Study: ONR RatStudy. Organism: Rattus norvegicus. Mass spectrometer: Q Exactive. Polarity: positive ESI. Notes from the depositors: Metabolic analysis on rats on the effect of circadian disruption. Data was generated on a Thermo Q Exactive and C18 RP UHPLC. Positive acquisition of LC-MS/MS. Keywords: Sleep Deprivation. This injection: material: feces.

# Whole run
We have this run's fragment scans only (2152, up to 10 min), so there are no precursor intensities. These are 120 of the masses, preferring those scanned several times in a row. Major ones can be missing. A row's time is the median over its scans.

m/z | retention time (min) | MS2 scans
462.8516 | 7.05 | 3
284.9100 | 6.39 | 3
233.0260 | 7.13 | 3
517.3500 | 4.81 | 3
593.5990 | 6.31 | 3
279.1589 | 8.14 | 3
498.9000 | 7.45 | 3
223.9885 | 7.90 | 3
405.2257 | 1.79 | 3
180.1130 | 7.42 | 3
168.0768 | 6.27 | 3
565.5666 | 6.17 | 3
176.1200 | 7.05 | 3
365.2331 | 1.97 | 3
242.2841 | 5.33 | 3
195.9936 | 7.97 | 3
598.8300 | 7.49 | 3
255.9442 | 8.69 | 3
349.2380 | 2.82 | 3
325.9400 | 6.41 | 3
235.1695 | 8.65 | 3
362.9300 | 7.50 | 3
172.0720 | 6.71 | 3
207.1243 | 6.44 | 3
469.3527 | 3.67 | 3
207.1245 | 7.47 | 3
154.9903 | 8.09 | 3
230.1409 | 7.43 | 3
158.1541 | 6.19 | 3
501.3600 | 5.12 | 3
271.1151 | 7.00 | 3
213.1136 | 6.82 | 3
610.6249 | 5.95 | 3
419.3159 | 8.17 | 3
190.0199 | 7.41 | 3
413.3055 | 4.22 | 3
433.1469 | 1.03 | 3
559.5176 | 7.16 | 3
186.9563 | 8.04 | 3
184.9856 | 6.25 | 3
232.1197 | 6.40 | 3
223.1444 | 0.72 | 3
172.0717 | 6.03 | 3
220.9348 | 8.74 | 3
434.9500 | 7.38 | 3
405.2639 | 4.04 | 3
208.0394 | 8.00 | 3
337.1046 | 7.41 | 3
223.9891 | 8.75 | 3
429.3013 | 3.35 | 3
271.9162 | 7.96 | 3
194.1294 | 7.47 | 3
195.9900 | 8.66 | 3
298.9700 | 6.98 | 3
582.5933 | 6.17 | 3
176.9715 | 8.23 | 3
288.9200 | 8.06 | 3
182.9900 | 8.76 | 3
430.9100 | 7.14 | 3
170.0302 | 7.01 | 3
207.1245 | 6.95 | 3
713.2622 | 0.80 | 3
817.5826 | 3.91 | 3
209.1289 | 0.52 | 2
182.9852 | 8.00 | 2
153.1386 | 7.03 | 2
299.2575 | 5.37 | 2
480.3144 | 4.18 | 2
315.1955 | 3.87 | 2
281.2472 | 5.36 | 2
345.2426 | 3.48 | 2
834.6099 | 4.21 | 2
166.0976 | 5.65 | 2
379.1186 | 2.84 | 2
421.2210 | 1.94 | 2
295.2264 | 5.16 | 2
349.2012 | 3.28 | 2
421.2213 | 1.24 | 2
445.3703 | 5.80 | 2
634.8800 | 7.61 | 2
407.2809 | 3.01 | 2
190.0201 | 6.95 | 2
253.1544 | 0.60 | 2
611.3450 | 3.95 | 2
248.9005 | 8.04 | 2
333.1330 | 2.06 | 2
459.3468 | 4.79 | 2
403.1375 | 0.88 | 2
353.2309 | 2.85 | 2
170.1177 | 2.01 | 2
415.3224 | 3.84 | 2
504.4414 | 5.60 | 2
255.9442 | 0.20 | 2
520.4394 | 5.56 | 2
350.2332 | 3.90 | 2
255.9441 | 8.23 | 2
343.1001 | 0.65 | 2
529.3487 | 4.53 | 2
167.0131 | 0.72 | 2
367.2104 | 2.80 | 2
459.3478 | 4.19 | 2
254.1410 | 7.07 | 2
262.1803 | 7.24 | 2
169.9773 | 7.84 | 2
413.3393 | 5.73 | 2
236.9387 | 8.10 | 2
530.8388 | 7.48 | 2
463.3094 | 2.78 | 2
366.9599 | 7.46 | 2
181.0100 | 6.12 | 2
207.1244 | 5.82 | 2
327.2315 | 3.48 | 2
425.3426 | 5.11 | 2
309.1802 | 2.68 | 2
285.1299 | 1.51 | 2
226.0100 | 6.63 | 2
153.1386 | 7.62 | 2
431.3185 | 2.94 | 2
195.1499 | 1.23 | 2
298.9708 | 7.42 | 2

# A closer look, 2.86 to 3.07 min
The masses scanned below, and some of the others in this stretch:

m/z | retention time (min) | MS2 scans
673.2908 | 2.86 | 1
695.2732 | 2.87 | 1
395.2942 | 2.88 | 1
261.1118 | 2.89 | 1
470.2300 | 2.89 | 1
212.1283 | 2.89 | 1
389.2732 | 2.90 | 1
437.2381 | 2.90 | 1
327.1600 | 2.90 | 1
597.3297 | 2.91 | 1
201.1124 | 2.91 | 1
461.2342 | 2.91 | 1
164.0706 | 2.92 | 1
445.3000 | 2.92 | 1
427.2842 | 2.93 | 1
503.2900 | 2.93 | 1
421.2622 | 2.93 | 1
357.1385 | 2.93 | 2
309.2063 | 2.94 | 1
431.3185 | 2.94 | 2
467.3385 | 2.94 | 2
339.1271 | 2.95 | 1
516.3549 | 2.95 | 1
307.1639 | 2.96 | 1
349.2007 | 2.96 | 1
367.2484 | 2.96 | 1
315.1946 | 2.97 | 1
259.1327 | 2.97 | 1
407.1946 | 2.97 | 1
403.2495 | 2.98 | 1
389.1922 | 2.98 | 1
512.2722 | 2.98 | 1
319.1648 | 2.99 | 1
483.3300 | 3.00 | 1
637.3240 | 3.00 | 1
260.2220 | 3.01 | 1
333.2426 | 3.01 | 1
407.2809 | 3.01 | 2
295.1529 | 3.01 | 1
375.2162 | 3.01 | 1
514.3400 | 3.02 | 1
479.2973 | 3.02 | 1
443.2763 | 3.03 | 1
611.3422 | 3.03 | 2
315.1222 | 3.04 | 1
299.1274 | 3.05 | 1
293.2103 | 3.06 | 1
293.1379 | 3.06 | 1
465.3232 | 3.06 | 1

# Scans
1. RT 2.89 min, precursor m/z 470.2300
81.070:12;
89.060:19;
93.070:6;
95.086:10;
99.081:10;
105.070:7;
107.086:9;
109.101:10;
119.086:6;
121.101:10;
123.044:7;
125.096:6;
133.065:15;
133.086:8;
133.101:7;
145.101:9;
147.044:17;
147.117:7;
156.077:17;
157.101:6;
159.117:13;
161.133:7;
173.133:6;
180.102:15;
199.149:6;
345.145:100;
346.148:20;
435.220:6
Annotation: Small ions: 173.133 C13H17+, 161.133 C12H17+, 159.117 C12H15+, 157.101 C12H13+, 147.117 C11H15+, 145.101 C11H13+, 133.101 C10H13+, 121.101 C9H13+, 119.086 C9H11+, 109.101 C8H13+, 107.086 C8H11+, 105.070 C8H9+, 95.086 C7H11+, 93.070 C7H9+, 89.060 C4H9O2+, 81.070 C6H9+. Often a marker: 89.060 (polyethylene glycol unit); isomers are possible. No formula scored well. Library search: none.

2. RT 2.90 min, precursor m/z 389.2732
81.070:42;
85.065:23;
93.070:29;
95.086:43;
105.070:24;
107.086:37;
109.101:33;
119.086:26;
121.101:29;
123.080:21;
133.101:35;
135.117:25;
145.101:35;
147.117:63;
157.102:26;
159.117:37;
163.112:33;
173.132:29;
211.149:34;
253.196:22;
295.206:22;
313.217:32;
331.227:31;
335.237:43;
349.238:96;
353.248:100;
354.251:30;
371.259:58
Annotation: Small ions: 173.132 C13H17+, 159.117 C12H15+, 157.102 C12H13+, 147.117 C11H15+, 145.101 C11H13+, 135.117 C10H15+, 133.101 C10H13+, 121.101 C9H13+, 119.086 C9H11+, 109.101 C8H13+, 107.086 C8H11+, 105.070 C8H9+, 95.086 C7H11+, 93.070 C7H9+, 81.070 C6H9+. No formula scored well. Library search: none.

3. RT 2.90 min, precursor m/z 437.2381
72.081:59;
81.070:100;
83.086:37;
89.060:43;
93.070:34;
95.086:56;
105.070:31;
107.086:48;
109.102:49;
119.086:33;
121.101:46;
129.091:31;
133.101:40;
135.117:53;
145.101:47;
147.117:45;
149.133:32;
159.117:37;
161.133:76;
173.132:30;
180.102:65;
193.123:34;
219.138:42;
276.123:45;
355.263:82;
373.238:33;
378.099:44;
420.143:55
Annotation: Small ions: 173.132 C13H17+, 161.133 C12H17+, 159.117 C12H15+, 149.133 C11H17+, 147.117 C11H15+, 145.101 C11H13+, 135.117 C10H15+, 133.101 C10H13+, 121.101 C9H13+, 119.086 C9H11+, 109.102 C8H13+, 107.086 C8H11+, 105.070 C8H9+, 95.086 C7H11+, 93.070 C7H9+, 89.060 C4H9O2+, 83.086 C6H11+, 81.070 C6H9+, 72.081 C4H10N+. Often a marker: 89.060 (polyethylene glycol unit); isomers are possible. No formula scored well. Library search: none.

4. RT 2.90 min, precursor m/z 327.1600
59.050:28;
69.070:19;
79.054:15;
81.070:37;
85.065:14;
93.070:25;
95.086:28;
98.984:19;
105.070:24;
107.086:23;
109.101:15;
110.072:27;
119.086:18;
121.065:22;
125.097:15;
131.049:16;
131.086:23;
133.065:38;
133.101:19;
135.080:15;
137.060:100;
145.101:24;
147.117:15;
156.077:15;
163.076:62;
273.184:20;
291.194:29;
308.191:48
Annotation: Small ions: 147.117 C11H15+, 145.101 C11H13+, 133.101 C10H13+, 131.086 C10H11+, 125.097 C8H13O+, 119.086 C9H11+, 109.101 C8H13+, 107.086 C8H11+, 105.070 C8H9+, 95.086 C7H11+, 93.070 C7H9+, 81.070 C6H9+, 79.054 C6H7+, 69.070 C5H9+, 59.050 C3H7O+. No formula scored well. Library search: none.

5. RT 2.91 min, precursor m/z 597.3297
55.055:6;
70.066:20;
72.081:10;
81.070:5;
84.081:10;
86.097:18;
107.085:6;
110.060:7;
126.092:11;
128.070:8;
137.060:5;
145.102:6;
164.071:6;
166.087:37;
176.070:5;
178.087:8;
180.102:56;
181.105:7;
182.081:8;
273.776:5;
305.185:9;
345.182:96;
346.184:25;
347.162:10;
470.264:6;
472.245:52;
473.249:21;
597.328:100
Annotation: Small ions: 145.102 C11H13+, 107.085 C8H11+, 86.097 C5H12N+, 84.081 C5H10N+, 81.070 C6H9+, 72.081 C4H10N+, 70.066 C4H8N+, 55.055 C4H7+. Often a marker: 86.097 (leucine or isoleucine immonium), 70.066 (proline immonium); isomers are possible. No formula scored well. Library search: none.

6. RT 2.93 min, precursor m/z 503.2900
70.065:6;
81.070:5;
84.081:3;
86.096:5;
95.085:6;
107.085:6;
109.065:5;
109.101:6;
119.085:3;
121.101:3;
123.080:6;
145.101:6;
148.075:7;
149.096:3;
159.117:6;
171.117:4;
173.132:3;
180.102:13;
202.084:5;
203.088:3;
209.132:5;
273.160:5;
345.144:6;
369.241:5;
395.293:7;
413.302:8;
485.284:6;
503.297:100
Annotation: Small ions: 173.132 C13H17+, 171.117 C13H15+, 159.117 C12H15+, 145.101 C11H13+, 121.101 C9H13+, 119.085 C9H11+, 109.101 C8H13+, 107.085 C8H11+, 95.085 C7H11+, 86.096 C5H12N+, 84.081 C5H10N+, 81.070 C6H9+, 70.065 C4H8N+. Often a marker: 86.096 (leucine or isoleucine immonium), 84.081 (lysine or pipecolate immonium), 70.065 (proline immonium); isomers are possible. No formula scored well. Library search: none.

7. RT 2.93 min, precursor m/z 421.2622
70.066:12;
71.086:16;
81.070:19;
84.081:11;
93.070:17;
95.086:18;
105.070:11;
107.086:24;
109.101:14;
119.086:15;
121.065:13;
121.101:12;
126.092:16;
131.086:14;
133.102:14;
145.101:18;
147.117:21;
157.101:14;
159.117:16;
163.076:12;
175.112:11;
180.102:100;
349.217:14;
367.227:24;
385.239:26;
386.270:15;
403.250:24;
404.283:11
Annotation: Likely CN(CC#N)C1CCC2C3CCC4CC(OC(=O)CCl)CCC4(C)C3CCC21C (C24H37ClN2O2, [M+H]+). (p = 0.70).
Peak assignments:
70.066 C4H8N+
71.086 C5H11+
81.070 C6H9+
84.081 C5H10N+
93.070 C7H9+
95.086 C7H11+
105.070 C8H9+
107.086 C8H11+
109.101 C8H13+
119.086 C9H11+
121.065 C8H9O+
121.101 C9H13+
126.092 C7H12NO+
131.086 C10H11+
133.102 C10H13+
145.101 C11H13+
147.117 C11H15+
157.101 C12H13+
159.117 C12H15+
163.076 C10H11O2+
175.112 C12H15O+
180.102 C10H14NO2+
349.217 C21H32ClNO+•
367.227 C21H34ClNO2+•
385.239 C24H34ClN2+ (loss of 2 H2O)
403.250 C24H36ClN2O+ (loss of H2O)
Ranked candidates for C24H37ClN2O2 [M+H]+:
CN(CC#N)C1CCC2C3CCC4CC(OC(=O)CCl)CCC4(C)C3CCC21C (0.70)
not listed (0.30)

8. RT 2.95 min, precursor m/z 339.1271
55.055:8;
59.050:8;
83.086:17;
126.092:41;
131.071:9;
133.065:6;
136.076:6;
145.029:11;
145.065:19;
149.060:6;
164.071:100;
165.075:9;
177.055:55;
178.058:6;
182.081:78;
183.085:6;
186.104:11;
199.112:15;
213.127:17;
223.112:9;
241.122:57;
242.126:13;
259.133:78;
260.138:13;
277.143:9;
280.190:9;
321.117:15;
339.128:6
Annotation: Mass differences fit H2O to 321.117. Small ions: 83.086 C6H11+, 59.050 C3H7O+, 55.055 C4H7+. No formula scored well. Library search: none.

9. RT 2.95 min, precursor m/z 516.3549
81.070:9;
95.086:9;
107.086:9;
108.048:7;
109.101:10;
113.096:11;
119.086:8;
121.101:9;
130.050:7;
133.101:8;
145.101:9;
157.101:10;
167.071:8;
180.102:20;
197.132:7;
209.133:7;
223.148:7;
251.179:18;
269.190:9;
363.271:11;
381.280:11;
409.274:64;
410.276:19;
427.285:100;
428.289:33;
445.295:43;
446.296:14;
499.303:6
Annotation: Ion C27H50NO8+, likely [M+NH4]+ of C27H46O8; structure open. (p = 0.85). Likely class: Steroids and steroid derivatives.
Peak assignments:
81.070 C6H9+
95.086 C7H11+
107.086 C8H11+
109.101 C8H13+
113.096 C7H13O+
119.086 C9H11+
121.101 C9H13+
133.101 C10H13+
145.101 C11H13+
157.101 C12H13+
167.071 C9H11O3+
180.102 C10H14NO2+
197.132 C15H17+
209.133 C16H17+
223.148 C17H19+
251.179 C19H23+
269.190 C19H25O+
381.280 C26H37O2+
427.285 C27H39O4+
445.295 C27H41O5+

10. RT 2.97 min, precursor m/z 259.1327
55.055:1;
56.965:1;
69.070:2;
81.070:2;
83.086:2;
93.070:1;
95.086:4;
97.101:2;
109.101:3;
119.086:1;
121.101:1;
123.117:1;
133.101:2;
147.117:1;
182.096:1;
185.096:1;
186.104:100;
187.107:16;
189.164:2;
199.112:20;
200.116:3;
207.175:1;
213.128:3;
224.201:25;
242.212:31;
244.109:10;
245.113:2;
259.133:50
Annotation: Ion C16H19O3+, likely [M+H]+ of C16H18O3; structure open. (p = 0.76).
Peak assignments:
186.104 C13H14O+•
199.112 C14H15O+ (loss of C2H4O2)
259.133 C16H19O3+ (precursor)

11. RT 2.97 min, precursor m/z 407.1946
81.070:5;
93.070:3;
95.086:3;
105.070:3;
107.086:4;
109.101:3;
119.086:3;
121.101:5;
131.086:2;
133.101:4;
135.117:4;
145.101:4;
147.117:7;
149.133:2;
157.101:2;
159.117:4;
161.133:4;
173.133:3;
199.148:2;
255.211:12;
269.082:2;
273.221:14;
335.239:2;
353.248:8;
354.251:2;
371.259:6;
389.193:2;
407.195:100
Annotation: Ion C22H28N2NaO4+, likely [M+Na]+ of C22H28N2O4; structure open. This ion alone may not settle the call. (p = 0.89).
Peak assignments:
81.070 C6H9+
93.070 C7H9+
95.086 C7H11+
105.070 C8H9+
107.086 C8H11+
109.101 C8H13+
119.086 C9H11+
121.101 C9H13+
131.086 C10H11+
133.101 C10H13+
135.117 C10H15+
145.101 C11H13+
147.117 C11H15+
149.133 C11H17+
157.101 C12H13+
159.117 C12H15+
161.133 C12H17+
173.133 C13H17+
199.148 C15H19+
255.211 C19H27+
269.082 C16H13O4+
407.195 C22H28N2NaO4+ (precursor)

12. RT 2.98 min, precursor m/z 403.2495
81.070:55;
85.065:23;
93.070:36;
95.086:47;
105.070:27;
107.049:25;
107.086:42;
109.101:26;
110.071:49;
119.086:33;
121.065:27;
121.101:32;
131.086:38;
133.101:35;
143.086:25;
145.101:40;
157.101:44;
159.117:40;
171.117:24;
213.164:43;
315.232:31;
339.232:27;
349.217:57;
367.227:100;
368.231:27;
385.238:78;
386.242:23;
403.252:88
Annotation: Appears at about the same time as scan 7, and the two masses fit one molecule, C24H37ClN2O2, as [M+H]+ there and [M+H-H2O]+ here. From this scan alone: Mass differences fit H2O to 385.238, 2 H2O to 367.227, 3 H2O to 349.217, CH2O2 + H2O to 339.232. Small ions: 171.117 C13H15+, 159.117 C12H15+, 157.101 C12H13+, 145.101 C11H13+, 143.086 C11H11+, 133.101 C10H13+, 131.086 C10H11+, 121.101 C9H13+, 119.086 C9H11+, 109.101 C8H13+, 107.086 C8H11+, 105.070 C8H9+, 95.086 C7H11+, 93.070 C7H9+, 81.070 C6H9+. No formula scored well. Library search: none.

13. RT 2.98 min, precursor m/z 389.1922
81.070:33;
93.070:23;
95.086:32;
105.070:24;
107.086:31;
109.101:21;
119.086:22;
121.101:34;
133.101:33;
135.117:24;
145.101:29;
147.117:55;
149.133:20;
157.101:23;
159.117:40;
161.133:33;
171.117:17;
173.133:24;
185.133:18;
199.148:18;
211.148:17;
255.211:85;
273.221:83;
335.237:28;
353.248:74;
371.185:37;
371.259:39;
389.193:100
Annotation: Best ion formula, uncertain: C20H30NaO6+. This ion alone may not settle the call. (p = 0.52).
Peak assignments:
81.070 C6H9+
93.070 C7H9+
95.086 C7H11+
105.070 C8H9+
107.086 C8H11+
109.101 C8H13+
119.086 C9H11+
121.101 C9H13+
133.101 C10H13+
135.117 C10H15+
145.101 C11H13+
147.117 C11H15+
149.133 C11H17+
157.101 C12H13+
159.117 C12H15+
161.133 C12H17+
171.117 C13H15+
173.133 C13H17+
185.133 C14H17+
199.148 C15H19+
211.148 C16H19+
371.185 C20H28NaO5+ (loss of H2O)
389.193 C20H30NaO6+ (precursor)

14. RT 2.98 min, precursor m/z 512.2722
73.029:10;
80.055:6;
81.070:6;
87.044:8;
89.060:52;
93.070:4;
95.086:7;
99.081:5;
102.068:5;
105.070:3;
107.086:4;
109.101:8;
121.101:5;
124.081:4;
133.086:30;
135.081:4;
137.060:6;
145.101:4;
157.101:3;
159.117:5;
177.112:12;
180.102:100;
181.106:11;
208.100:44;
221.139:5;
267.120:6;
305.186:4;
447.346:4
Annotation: Small ions: 109.101 C8H13+, 95.086 C7H11+, 89.060 C4H9O2+, 87.044 C4H7O2+, 81.070 C6H9+, 73.029 C3H5O2+. Often a marker: 89.060 (polyethylene glycol unit); isomers are possible. No formula scored well. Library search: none.

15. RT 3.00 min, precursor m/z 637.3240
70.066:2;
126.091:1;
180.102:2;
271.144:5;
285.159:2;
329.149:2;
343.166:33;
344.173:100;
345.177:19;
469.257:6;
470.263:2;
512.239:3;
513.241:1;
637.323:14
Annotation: Ion C34H45N4O8+, likely [2M+H]+ of C17H22N2O4; structure open. This ion alone may not settle the call. (p = 0.73).
Peak assignments:
271.144 C16H19N2O2+
343.166 C19H23N2O4+
637.323 C34H45N4O8+ (precursor)

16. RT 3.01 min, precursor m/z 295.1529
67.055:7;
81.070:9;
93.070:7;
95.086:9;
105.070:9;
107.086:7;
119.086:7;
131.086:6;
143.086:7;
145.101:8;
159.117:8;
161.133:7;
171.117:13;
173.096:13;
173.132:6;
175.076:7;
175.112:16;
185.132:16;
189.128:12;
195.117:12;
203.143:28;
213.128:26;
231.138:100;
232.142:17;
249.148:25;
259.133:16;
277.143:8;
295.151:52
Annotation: Mass differences fit 2 H2O to 259.133, CH2O2 to 249.148, CH2O2 + H2O to 231.138. Formula candidates: C16H23O5+ 0.89. If right, neutral C16H22O5, [M+H]+. If C16H23O5+: fragments: 277.143 C16H21O4+, 259.133 C16H19O3+, 249.148 C15H21O3+, 231.138 C15H19O2+, 213.128 C15H17O+, 203.143 C14H19O+, 195.117 C15H15+, 189.128 C13H17O+, 185.132 C14H17+, 175.112 C12H15O+, 175.076 C11H11O2+, 173.132 C13H17+, 173.096 C12H13O+, 171.117 C13H15+, 161.133 C12H17+, 159.117 C12H15+, 145.101 C11H13+, 143.086 C11H11+, 131.086 C10H11+, 119.086 C9H11+, 107.086 C8H11+, 105.070 C8H9+, 95.086 C7H11+, 93.070 C7H9+, 81.070 C6H9+, 67.055 C5H7+. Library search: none.

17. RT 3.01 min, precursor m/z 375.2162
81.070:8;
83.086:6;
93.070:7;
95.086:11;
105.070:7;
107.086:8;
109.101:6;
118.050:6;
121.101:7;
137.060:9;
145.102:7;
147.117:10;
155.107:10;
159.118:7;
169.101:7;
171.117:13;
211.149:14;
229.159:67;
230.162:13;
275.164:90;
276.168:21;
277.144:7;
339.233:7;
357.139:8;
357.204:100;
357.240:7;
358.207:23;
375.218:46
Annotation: Best ion formula, uncertain: C20H32NaO5+. This scan alone may not settle the call. (p = 0.73).
Peak assignments:
81.070 C6H9+
83.086 C6H11+
93.070 C7H9+
95.086 C7H11+
105.070 C8H9+
107.086 C8H11+
109.101 C8H13+
121.101 C9H13+
137.060 C8H9O2+
145.102 C11H13+
147.117 C11H15+
155.107 C9H15O2+
159.118 C12H15+
169.101 C13H13+
171.117 C13H15+
229.159 C16H21O+
277.144 C16H21O4+
357.204 C20H30NaO4+ (loss of H2O)
375.218 C20H32NaO5+ (precursor)

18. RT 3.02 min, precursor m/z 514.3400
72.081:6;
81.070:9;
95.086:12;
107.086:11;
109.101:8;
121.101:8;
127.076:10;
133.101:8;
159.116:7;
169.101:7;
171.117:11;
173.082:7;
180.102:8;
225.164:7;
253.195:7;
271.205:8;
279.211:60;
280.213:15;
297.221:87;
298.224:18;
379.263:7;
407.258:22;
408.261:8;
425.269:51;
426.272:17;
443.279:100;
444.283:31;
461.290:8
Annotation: Ion C27H48NO8+, likely [M+NH4]+ of C27H44O8; structure open. (p = 0.78).
Peak assignments:
81.070 C6H9+
95.086 C7H11+
107.086 C8H11+
109.101 C8H13+
121.101 C9H13+
127.076 C7H11O2+
133.101 C10H13+
159.116 C12H15+
169.101 C13H13+
171.117 C13H15+
173.082 C8H13O4+
180.102 C10H14NO2+
225.164 C17H21+
253.195 C19H25+
271.205 C19H27O+
279.211 C21H27+
379.263 C26H35O2+
425.269 C27H37O4+
443.279 C27H39O5+
461.290 C27H41O6+ (loss of 2 H2O + NH3)

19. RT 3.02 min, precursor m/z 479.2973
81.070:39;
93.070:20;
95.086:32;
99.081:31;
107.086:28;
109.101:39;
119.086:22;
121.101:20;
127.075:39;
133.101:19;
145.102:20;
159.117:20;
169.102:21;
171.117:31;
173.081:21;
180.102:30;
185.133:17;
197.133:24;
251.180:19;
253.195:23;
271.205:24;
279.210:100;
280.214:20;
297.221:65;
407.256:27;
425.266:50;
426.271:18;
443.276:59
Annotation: Best ion formula, uncertain: C27H43O7+. This scan alone may not settle the call. (p = 0.70).
Peak assignments:
81.070 C6H9+
93.070 C7H9+
95.086 C7H11+
99.081 C6H11O+
107.086 C8H11+
109.101 C8H13+
119.086 C9H11+
121.101 C9H13+
127.075 C7H11O2+
133.101 C10H13+
145.102 C11H13+
159.117 C12H15+
169.102 C13H13+
171.117 C13H15+
173.081 C8H13O4+
185.133 C14H17+
197.133 C15H17+
251.180 C19H23+
253.195 C19H25+
271.205 C19H27O+
297.221 C21H29O+
407.256 C27H35O3+
443.276 C27H39O5+ (loss of 2 H2O)

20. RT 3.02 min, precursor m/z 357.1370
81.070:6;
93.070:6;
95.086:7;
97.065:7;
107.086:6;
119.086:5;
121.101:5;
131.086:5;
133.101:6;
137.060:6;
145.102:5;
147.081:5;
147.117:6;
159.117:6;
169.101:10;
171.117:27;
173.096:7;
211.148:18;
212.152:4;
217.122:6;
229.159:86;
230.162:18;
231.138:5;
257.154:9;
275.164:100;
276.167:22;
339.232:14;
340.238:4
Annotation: Best ion formula, uncertain: C17H25O6S+. This scan alone may not settle the call. (p = 0.67).
Peak assignments:
81.070 C6H9+
93.070 C7H9+
95.086 C7H11+
97.065 C6H9O+
107.086 C8H11+
119.086 C9H11+
121.101 C9H13+
131.086 C10H11+
133.101 C10H13+
137.060 C8H9O2+
145.102 C11H13+
147.081 C10H11O+
147.117 C11H15+
159.117 C12H15+
169.101 C13H13+
171.117 C13H15+
173.096 C12H13O+
211.148 C16H19+
217.122 C14H17O2+
229.159 C16H21O+
231.138 C15H19O2+
257.154 C17H21O2+
275.164 C17H23O3+ (loss of H2O3S)

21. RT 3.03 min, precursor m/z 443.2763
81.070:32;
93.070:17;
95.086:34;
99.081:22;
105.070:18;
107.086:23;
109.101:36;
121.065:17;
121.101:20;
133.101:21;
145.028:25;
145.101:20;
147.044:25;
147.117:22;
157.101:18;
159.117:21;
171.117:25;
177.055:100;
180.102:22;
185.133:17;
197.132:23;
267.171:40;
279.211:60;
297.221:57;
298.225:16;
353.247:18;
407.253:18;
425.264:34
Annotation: Best ion formula, uncertain: C27H39O5+. This scan alone may not settle the call. (p = 0.76).
Peak assignments:
81.070 C6H9+
93.070 C7H9+
95.086 C7H11+
99.081 C6H11O+
105.070 C8H9+
107.086 C8H11+
109.101 C8H13+
121.065 C8H9O+
121.101 C9H13+
133.101 C10H13+
145.028 C9H5O2+
145.101 C11H13+
147.044 C9H7O2+
147.117 C11H15+
157.101 C12H13+
159.117 C12H15+
171.117 C13H15+
177.055 C10H9O3+
185.133 C14H17+
197.132 C15H17+
279.211 C21H27+
297.221 C21H29O+
353.247 C24H33O2+ (loss of C3H6O3)

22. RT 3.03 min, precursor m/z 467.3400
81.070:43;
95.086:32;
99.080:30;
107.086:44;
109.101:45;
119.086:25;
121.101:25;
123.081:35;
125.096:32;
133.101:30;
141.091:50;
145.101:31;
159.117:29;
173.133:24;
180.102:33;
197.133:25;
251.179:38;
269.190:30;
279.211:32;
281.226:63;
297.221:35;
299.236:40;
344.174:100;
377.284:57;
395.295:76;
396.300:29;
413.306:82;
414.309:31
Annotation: Ion C27H47O6+, likely [M+H]+ of C27H46O6; structure open. This scan alone may not settle the call. (p = 0.78).
Peak assignments:
81.070 C6H9+
95.086 C7H11+
99.080 C6H11O+
107.086 C8H11+
109.101 C8H13+
119.086 C9H11+
121.101 C9H13+
123.081 C8H11O+
125.096 C8H13O+
133.101 C10H13+
141.091 C8H13O2+
145.101 C11H13+
159.117 C12H15+
173.133 C13H17+
197.133 C15H17+
251.179 C19H23+
377.284 C27H37O+
395.295 C27H39O2+
413.306 C27H41O3+ (loss of 3 H2O)

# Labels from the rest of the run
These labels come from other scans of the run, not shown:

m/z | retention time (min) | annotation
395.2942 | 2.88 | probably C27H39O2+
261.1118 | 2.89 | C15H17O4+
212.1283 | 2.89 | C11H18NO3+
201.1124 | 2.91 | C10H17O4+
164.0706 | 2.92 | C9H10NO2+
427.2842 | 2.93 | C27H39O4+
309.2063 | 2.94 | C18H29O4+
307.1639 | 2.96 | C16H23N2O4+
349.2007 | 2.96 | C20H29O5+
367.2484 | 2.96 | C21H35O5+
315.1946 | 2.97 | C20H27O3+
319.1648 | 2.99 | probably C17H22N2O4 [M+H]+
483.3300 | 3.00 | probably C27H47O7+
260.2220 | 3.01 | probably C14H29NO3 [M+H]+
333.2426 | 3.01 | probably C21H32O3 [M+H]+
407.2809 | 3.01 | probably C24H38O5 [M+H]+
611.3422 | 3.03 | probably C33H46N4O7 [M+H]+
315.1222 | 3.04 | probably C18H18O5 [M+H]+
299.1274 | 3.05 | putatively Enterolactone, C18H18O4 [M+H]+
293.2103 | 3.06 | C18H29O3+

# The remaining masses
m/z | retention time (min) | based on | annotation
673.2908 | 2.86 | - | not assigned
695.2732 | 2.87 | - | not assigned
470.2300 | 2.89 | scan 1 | not assigned
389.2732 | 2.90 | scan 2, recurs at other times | not assigned (perhaps background, or a peak's tail)
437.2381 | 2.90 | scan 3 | not assigned
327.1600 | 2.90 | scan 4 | not assigned
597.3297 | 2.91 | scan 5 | not assigned
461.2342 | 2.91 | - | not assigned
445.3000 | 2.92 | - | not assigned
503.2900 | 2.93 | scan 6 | not assigned
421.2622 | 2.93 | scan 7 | likely CN(CC#N)C1CCC2C3CCC4CC(OC(=O)CCl)CCC4(C)C3CCC21C, C24H37ClN2O2 [M+H]+
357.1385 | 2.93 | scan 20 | tentatively C17H25O6S+
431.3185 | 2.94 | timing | probably [M+H-2H2O]+ of the molecule that gives 467.3385 (C27H46O6)
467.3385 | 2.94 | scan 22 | probably C27H46O6 [M+H]+
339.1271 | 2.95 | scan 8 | not assigned
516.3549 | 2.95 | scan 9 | probably C27H46O8 [M+NH4]+
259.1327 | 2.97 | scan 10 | probably C16H18O3 [M+H]+
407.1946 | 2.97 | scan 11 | probably C22H28N2O4 [M+Na]+
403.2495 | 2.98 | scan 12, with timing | probably [M+H-H2O]+ of the molecule that gives 421.2622 (C24H37ClN2O2)
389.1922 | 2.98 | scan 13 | tentatively C20H30NaO6+
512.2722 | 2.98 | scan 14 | not assigned
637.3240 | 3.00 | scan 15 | probably C17H22N2O4 [2M+H]+
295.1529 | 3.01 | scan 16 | not assigned
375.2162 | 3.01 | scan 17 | tentatively C20H32NaO5+
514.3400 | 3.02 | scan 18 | probably C27H44O8 [M+NH4]+
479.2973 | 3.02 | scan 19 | tentatively C27H43O7+
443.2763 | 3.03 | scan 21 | tentatively C27H39O5+
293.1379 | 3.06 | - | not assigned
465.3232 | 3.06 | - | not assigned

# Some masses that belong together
- At 2.93 min, 2 masses probably come from one molecule, likely CN(CC#N)C1CCC2C3CCC4CC(OC(=O)CCl)CCC4(C)C3CCC21C (C24H37ClN2O2): 421.2622 [M+H]+ and 403.2495 [M+H-H2O]+.
- At 2.94 min, 2 masses probably come from one molecule, C27H46O6: 467.3385 [M+H]+ and 431.3185 [M+H-2H2O]+.